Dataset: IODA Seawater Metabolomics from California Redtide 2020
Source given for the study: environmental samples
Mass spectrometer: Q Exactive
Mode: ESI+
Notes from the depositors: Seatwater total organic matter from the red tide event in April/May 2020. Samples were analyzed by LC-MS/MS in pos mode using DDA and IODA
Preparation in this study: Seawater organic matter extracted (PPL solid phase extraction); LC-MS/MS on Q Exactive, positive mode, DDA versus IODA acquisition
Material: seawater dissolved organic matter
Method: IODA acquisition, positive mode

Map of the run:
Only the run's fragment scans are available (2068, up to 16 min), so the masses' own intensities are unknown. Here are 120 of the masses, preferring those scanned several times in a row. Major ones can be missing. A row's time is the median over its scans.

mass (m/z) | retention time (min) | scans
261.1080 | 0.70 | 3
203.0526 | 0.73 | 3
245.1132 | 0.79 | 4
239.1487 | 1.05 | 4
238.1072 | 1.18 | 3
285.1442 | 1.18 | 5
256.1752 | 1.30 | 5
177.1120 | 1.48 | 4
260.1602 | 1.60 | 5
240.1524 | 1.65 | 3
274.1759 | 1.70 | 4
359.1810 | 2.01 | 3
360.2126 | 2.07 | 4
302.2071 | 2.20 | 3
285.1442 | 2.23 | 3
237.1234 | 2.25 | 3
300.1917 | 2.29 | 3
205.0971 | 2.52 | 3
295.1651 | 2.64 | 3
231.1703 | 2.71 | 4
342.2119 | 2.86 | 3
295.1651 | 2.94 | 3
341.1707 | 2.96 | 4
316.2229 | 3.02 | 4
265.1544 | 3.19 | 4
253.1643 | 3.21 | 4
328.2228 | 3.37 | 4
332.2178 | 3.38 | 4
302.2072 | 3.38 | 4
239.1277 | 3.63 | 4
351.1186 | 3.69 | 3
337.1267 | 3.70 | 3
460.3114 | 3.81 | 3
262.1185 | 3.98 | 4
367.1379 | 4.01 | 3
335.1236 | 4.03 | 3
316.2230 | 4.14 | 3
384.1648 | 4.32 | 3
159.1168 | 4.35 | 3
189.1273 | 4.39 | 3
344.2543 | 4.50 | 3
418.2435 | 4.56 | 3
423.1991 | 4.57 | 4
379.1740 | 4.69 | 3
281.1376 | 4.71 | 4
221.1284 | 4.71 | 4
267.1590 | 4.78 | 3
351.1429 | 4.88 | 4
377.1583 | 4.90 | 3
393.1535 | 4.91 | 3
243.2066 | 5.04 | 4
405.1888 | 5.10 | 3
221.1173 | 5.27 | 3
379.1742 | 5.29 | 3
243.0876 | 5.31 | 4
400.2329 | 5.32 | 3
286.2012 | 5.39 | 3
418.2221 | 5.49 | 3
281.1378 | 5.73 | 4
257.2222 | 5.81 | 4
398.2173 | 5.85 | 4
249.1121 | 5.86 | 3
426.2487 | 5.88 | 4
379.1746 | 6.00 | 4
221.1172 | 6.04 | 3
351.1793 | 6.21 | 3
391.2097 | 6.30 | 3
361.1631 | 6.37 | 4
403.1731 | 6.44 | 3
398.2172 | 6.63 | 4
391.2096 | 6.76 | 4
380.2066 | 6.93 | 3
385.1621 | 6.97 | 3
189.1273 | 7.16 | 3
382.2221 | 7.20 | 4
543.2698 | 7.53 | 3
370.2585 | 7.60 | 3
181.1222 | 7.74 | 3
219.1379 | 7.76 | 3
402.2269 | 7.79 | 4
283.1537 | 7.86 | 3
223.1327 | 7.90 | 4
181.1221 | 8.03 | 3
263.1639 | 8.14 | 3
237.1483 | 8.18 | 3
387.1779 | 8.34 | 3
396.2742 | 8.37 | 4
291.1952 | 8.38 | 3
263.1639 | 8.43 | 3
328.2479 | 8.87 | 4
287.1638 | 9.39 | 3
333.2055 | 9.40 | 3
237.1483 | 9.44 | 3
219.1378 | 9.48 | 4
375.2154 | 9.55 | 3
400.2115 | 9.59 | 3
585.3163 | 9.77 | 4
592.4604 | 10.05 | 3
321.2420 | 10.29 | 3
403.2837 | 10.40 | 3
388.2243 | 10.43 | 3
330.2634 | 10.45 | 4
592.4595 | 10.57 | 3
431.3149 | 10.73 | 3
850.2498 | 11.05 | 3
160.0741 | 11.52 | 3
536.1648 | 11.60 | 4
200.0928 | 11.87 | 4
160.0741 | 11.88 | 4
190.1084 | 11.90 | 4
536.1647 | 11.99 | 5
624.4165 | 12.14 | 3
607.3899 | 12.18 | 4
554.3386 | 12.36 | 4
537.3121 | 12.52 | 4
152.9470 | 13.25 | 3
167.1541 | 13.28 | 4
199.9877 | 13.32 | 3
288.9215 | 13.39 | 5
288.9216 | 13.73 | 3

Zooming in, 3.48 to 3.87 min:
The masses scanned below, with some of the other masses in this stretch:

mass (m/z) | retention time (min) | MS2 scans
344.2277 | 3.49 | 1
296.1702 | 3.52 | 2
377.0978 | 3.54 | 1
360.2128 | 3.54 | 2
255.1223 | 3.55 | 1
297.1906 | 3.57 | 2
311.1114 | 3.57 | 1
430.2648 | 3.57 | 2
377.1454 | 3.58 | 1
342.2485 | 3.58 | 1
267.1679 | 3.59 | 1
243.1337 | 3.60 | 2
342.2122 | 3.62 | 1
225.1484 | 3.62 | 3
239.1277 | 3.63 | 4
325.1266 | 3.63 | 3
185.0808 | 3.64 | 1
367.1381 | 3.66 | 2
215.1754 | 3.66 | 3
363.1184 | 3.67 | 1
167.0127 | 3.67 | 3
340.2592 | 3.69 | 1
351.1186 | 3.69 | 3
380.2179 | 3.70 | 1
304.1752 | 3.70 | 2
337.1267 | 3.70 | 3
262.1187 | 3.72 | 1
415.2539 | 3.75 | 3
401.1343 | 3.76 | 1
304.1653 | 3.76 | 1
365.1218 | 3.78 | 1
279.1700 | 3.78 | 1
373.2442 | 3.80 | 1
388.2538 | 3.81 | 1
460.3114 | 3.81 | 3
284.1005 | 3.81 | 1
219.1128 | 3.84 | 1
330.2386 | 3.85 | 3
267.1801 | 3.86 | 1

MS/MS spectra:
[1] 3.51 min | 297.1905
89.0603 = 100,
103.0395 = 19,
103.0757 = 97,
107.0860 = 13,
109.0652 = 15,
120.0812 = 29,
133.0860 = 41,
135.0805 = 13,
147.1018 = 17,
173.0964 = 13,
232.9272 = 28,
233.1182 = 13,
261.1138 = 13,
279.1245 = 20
Small ions: 147.1018 C7H15O3+, 109.0652 C7H9O+, 107.0860 C8H11+, 103.0757 C5H11O2+, 89.0603 C4H9O2+. Often a marker: 89.0603 (polyethylene glycol unit); isomers are possible. Formula candidates: C13H29O7+, score 0.43. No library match.

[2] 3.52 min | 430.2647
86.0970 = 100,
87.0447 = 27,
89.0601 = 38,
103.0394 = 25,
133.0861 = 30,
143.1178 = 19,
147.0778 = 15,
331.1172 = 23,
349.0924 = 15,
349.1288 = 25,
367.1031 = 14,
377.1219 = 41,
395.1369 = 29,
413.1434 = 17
C19H36N5O6+; most likely C19H35N5O6 as [M+H]+. No structure assigned. This scan alone may not settle the call.

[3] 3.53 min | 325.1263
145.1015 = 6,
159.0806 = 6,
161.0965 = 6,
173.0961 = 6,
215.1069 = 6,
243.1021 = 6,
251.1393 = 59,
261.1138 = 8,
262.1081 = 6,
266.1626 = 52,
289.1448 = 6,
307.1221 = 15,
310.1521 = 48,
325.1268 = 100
Ion formula probably C14H22NaO7+. This scan alone may not settle the call.

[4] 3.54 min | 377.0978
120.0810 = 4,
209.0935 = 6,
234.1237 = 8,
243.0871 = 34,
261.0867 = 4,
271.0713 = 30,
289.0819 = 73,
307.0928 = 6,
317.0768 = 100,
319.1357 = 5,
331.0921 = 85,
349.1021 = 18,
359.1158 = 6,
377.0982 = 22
Precursor loses CH2O2 to 331.0921, C2H4O2 to 317.0768. Formula: undetermined. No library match.

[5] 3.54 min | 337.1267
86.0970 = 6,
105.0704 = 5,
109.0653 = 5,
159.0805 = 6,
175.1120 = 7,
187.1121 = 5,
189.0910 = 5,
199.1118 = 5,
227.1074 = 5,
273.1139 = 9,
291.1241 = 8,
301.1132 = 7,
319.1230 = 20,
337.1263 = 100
Small ions: 109.0653 C7H9O+, 105.0704 C8H9+, 86.0970 C5H12N+. Often a marker: 86.0970 (leucine or isoleucine immonium); isomers are possible. Formula: undetermined. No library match.

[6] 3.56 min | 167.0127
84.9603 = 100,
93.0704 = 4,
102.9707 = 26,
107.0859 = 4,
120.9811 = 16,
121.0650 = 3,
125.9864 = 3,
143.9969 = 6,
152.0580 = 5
Reads as inorganic or metal-containing ion.

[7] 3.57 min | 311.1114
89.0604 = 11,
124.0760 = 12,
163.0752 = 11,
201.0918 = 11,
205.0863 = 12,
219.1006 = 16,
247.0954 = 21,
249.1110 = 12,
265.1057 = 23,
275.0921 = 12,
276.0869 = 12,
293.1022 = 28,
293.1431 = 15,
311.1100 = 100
Likely calcium adduct ion: CaC9H23N2O7+.

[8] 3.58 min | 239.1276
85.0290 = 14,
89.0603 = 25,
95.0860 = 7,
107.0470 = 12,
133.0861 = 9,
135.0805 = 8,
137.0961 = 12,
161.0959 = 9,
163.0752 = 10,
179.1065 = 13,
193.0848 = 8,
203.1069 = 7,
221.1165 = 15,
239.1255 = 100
Precursor loses H2O to 221.1165, 2 H2O to 203.1069, C2H4O2 to 179.1065. Small ions: 137.0961 C9H13O+, 95.0860 C7H11+, 89.0603 C4H9O2+, 85.0290 C4H5O2+. Often a marker: 89.0603 (polyethylene glycol unit); isomers are possible. Formula: undetermined. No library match.

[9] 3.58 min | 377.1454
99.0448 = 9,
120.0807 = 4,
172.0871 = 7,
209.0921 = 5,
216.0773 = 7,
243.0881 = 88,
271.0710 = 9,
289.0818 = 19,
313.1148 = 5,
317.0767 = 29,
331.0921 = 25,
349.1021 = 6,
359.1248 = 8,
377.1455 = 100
Assigned product ions: 317.0767 C15H13N2O6+, 243.0881 C12H11N4O2+. Tentatively Riboflavin, Cc1cc2nc3c(=O)[nH]c(=O)nc-3n(CC(O)C(O)C(O)CO)c2cc1C (C17H20N4O6, [M+H]+). Likely class: Pteridines and derivatives.
Possible structures for C17H20N4O6 [M+H]+ (probability):
- 0.58 Riboflavin, Cc1cc2nc3c(=O)[nH]c(=O)nc-3n(CC(O)C(O)C(O)CO)c2cc1C
- 0.09 Cc1cc2nc3[nH]c(=O)n(CC(O)C(O)C(O)CO)c(=O)c3nc2cc1C
- 0.08 Cc1cc2nc(-c3nnco3)c(=O)n(CC(O)C(O)C(O)CO)c2cc1C
- 0.08 Cc1cccc2c1nc1c(=O)n(C)c(=O)nc-1n2CC(O)C(O)C(O)CO
- 0.17 not listed

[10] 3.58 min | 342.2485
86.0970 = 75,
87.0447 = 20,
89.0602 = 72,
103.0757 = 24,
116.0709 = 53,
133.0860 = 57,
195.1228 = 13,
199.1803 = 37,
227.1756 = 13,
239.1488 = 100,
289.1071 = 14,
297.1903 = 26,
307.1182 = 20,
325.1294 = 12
Precursor loses C2H7N to 297.1903. Small ions: 116.0709 C5H10NO2+, 103.0757 C5H11O2+, 89.0602 C4H9O2+, 87.0447 C4H7O2+, 86.0970 C5H12N+. Often a marker: 89.0602 (polyethylene glycol unit), 86.0970 (leucine or isoleucine immonium); isomers are possible. Formula: undetermined. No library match.

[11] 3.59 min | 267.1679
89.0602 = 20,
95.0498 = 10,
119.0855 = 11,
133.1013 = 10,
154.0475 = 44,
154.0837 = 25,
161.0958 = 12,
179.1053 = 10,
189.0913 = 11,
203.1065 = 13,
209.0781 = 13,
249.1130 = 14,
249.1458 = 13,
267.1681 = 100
C12H24N2NaO3+; most likely C12H24N2O3 as [M+Na]+. No structure assigned. This scan alone may not settle the call.

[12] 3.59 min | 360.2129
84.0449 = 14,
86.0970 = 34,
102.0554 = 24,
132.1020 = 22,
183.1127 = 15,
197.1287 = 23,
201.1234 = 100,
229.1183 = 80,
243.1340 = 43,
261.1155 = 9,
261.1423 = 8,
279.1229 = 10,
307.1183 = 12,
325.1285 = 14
Assigned product ions: 243.1340 C11H19N2O4+, 229.1183 C10H17N2O4+, 201.1234 C9H17N2O3+, 86.0970 C5H12N+. C16H30N3O6+; most likely C16H29N3O6 as [M+H]+. No structure assigned.

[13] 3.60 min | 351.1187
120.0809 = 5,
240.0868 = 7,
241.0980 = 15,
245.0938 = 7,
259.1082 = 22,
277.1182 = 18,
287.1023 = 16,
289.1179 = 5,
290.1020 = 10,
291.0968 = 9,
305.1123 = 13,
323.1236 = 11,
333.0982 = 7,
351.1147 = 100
Precursor loses CO to 323.1236, CH2O2 + H2O to 287.1023, C2H2O3 to 277.1182. Formula candidates: C16H19N2O7+, score 0.86. The first would be C16H18N2O7 as [M+H]+. Assuming C16H19N2O7+: fragments: 287.1023 C15H15N2O4+, 277.1182 C14H17N2O4+, 259.1082 C14H15N2O3+, 241.0980 C14H13N2O2+. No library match.

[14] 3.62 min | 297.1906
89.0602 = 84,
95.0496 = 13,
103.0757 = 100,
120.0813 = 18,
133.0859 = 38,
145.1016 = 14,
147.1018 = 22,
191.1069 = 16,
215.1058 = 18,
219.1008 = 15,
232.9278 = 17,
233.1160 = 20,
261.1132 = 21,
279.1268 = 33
Formula candidates: C13H29O7+, score 0.53. The first would be C13H28O7 as [M+H]+. Assuming C13H29O7+: fragment formulas: 147.1018 C7H15O3+, 103.0757 C5H11O2+, 95.0496 C6H7O+, 89.0602 C4H9O2+. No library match.

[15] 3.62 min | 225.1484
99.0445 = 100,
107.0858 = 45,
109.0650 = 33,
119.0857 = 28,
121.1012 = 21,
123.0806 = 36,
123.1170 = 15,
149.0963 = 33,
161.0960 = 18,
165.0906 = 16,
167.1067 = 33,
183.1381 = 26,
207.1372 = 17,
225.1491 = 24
Fragment formulas: 123.0806 C8H11O+, 107.0858 C8H11+, 99.0445 C5H7O2+. Composition C13H21O3+; not identified further.

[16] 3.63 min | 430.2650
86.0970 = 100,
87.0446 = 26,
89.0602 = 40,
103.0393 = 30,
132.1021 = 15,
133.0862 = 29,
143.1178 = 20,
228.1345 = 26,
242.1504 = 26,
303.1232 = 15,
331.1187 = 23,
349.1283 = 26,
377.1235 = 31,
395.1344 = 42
C19H36N5O6+; most likely C19H35N5O6 as [M+H]+. No structure assigned. This scan alone may not settle the call.

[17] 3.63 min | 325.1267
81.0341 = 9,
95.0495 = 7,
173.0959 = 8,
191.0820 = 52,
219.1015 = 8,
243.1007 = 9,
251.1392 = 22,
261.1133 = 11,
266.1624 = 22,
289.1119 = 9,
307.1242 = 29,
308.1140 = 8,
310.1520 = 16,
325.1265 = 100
Small ions: 95.0495 C6H7O+, 81.0341 C5H5O+. Formula: undetermined. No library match.

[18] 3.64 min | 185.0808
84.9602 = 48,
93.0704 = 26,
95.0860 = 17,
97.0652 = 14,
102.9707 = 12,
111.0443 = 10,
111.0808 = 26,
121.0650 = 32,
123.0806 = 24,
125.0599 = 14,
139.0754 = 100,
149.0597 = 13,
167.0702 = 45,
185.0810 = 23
Precursor loses H2O to 167.0702, CH2O2 to 139.0754, CH2O2 + H2O to 121.0650, C2H2O3 to 111.0808. Assigned ions: 167.0702 C9H11O3+, 139.0754 C8H11O2+. C9H13O4+; most likely C9H12O4 as [M+H]+. No structure assigned.

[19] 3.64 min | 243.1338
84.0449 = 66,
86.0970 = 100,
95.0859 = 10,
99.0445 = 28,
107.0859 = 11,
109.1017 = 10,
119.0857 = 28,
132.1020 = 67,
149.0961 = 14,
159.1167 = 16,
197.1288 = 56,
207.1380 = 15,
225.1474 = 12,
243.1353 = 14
Assigned product ions: 132.1020 C6H14NO2+, 86.0970 C5H12N+, 84.0449 C4H6NO+. Composition C11H19N2O4+; not identified further. Likely class: Carboxylic acids and derivatives.

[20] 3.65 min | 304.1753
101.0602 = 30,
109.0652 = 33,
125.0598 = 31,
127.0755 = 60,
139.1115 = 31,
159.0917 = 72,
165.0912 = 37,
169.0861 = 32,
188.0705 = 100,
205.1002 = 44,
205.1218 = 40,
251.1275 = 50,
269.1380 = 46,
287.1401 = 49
Fragments: 269.1380 C14H21O5+, 251.1275 C14H19O4+, 188.0705 C11H10NO2+, 127.0755 C7H11O2+. Composition C14H26NO6+; not identified further.

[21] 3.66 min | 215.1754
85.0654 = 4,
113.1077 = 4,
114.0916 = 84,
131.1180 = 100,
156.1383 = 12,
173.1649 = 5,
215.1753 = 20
Fragments: 173.1649 C9H21N2O+, 156.1383 C9H18NO+, 131.1180 C6H15N2O+, 114.0916 C6H12NO+. C11H23N2O2+; most likely C11H22N2O2 as [M+H]+. No structure assigned.

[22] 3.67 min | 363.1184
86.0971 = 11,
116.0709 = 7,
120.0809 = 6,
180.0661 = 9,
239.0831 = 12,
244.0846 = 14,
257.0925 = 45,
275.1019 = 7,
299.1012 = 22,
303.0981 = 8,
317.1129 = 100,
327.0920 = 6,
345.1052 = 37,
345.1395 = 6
Precursor loses CH2O2 to 317.1129. Small ions: 120.0809 C8H10N+, 116.0709 C5H10NO2+, 86.0971 C5H12N+. Formula: undetermined. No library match.

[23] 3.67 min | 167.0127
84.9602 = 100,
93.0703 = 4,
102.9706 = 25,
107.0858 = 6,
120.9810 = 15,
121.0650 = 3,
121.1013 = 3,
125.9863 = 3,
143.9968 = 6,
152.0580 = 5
Reads as inorganic or metal-containing ion.

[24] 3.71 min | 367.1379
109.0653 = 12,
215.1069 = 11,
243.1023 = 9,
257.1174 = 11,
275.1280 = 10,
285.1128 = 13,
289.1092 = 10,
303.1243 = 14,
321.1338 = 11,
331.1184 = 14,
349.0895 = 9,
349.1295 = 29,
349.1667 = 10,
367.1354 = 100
Precursor loses 2 H2O to 331.1184, CH2O2 to 321.1338. Small ions: 109.0653 C7H9O+. Formula: undetermined. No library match.

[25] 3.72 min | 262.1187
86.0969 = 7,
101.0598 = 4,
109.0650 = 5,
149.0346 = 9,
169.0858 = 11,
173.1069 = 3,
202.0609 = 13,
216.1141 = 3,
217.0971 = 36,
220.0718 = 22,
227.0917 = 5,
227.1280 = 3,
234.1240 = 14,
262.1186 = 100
The precursor loses CO (carbon monoxide) to 234.1240, C3H6 (propene) to 220.0718, CH3NO (formamide (or NH3 + CO)) to 217.0971. Formula C13H15N3O3, ion [M+H]+. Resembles Imazapyr (CC(C)C1(C)N=C(c2ncccc2C(=O)O)NC1=O) but not peak for peak; possibly an isomer.

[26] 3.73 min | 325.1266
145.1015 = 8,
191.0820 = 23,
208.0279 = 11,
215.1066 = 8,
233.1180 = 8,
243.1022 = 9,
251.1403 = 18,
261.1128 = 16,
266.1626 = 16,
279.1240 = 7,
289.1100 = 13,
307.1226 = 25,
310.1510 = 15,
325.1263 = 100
Ion formula probably C14H22NaO7+. This scan alone may not settle the call.

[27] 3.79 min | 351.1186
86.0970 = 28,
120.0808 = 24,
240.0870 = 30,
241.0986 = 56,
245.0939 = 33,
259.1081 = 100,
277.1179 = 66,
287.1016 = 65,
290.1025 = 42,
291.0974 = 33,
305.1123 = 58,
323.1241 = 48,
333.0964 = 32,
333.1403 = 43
Precursor loses CO to 323.1241, C2H4O2 to 291.0974, C2H2O3 to 277.1179. Small ions: 120.0808 C8H10N+, 86.0970 C5H12N+. Often a marker: 120.0808 (phenylalanine immonium), 86.0970 (leucine or isoleucine immonium); isomers are possible. Formula: undetermined. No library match.

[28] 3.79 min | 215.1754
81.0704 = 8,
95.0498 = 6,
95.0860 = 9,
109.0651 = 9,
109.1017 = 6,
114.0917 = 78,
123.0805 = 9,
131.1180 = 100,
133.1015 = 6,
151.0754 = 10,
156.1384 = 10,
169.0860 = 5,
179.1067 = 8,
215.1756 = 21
Fragment formulas: 156.1384 C9H18NO+, 131.1180 C6H15N2O+, 114.0917 C6H12NO+. C11H23N2O2+; most likely C11H22N2O2 as [M+H]+. No structure assigned.

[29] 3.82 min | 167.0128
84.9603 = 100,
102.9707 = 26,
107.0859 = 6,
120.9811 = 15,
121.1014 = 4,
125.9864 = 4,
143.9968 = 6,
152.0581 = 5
Reads as inorganic or metal-containing ion.

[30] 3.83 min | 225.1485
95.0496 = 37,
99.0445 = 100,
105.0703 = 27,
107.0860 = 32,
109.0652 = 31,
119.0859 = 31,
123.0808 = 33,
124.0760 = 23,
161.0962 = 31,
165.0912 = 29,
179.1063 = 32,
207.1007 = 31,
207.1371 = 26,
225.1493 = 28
Precursor loses C2H6O to 179.1063. Assigned ions: 179.1063 C11H15O2+, 123.0808 C8H11O+, 99.0445 C5H7O2+, 95.0496 C6H7O+. C13H21O3+; most likely C13H20O3 as [M+H]+. No structure assigned.

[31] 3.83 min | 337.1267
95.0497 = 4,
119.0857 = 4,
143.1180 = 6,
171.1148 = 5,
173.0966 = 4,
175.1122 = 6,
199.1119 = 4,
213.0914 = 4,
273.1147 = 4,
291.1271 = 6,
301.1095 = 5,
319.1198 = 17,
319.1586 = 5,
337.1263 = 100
Small ions: 143.1180 C7H15N2O+, 119.0857 C9H11+, 95.0497 C6H7O+. Formula: undetermined. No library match.

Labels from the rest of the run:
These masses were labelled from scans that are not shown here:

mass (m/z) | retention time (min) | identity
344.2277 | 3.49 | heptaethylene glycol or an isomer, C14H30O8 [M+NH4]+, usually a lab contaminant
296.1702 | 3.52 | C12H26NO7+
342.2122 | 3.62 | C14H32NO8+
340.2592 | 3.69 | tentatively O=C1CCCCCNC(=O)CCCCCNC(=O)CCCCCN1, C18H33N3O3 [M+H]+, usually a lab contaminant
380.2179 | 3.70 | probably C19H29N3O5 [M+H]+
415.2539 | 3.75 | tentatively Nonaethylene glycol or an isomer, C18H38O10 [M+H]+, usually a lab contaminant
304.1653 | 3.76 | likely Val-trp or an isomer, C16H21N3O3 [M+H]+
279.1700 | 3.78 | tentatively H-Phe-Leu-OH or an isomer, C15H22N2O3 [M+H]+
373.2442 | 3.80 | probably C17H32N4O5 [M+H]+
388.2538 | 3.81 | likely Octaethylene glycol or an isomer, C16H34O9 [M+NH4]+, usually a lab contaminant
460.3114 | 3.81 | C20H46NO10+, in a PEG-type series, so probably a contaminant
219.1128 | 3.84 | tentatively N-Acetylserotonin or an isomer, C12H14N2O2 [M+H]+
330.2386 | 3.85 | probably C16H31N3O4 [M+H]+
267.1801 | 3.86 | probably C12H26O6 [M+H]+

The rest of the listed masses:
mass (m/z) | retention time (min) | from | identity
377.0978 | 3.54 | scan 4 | unknown
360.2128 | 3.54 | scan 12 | probably C16H29N3O6 [M+H]+
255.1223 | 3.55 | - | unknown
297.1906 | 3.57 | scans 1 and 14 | unknown
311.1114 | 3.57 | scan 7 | probably a calcium adduct ion
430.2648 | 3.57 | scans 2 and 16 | probably C19H35N5O6 [M+H]+
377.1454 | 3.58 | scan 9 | tentatively Riboflavin, C17H20N4O6 [M+H]+
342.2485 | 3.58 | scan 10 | unknown
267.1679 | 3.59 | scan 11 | probably C12H24N2O3 [M+Na]+
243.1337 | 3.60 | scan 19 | C11H19N2O4+
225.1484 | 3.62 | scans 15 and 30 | probably C13H20O3 [M+H]+
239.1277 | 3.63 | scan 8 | unknown
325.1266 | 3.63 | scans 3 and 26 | tentatively C14H22NaO7+
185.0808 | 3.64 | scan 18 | probably C9H12O4 [M+H]+
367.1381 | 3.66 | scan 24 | unknown
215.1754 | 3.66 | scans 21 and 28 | probably C11H22N2O2 [M+H]+
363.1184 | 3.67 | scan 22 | unknown
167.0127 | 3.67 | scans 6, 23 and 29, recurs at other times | probably an inorganic or metal-containing ion (perhaps background, or a peak's tail)
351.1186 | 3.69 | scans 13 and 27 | unknown
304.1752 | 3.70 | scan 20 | C14H26NO6+
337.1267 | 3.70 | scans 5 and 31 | unknown
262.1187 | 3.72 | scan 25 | tentatively Imazapyr or an isomer, C13H15N3O3 [M+H]+
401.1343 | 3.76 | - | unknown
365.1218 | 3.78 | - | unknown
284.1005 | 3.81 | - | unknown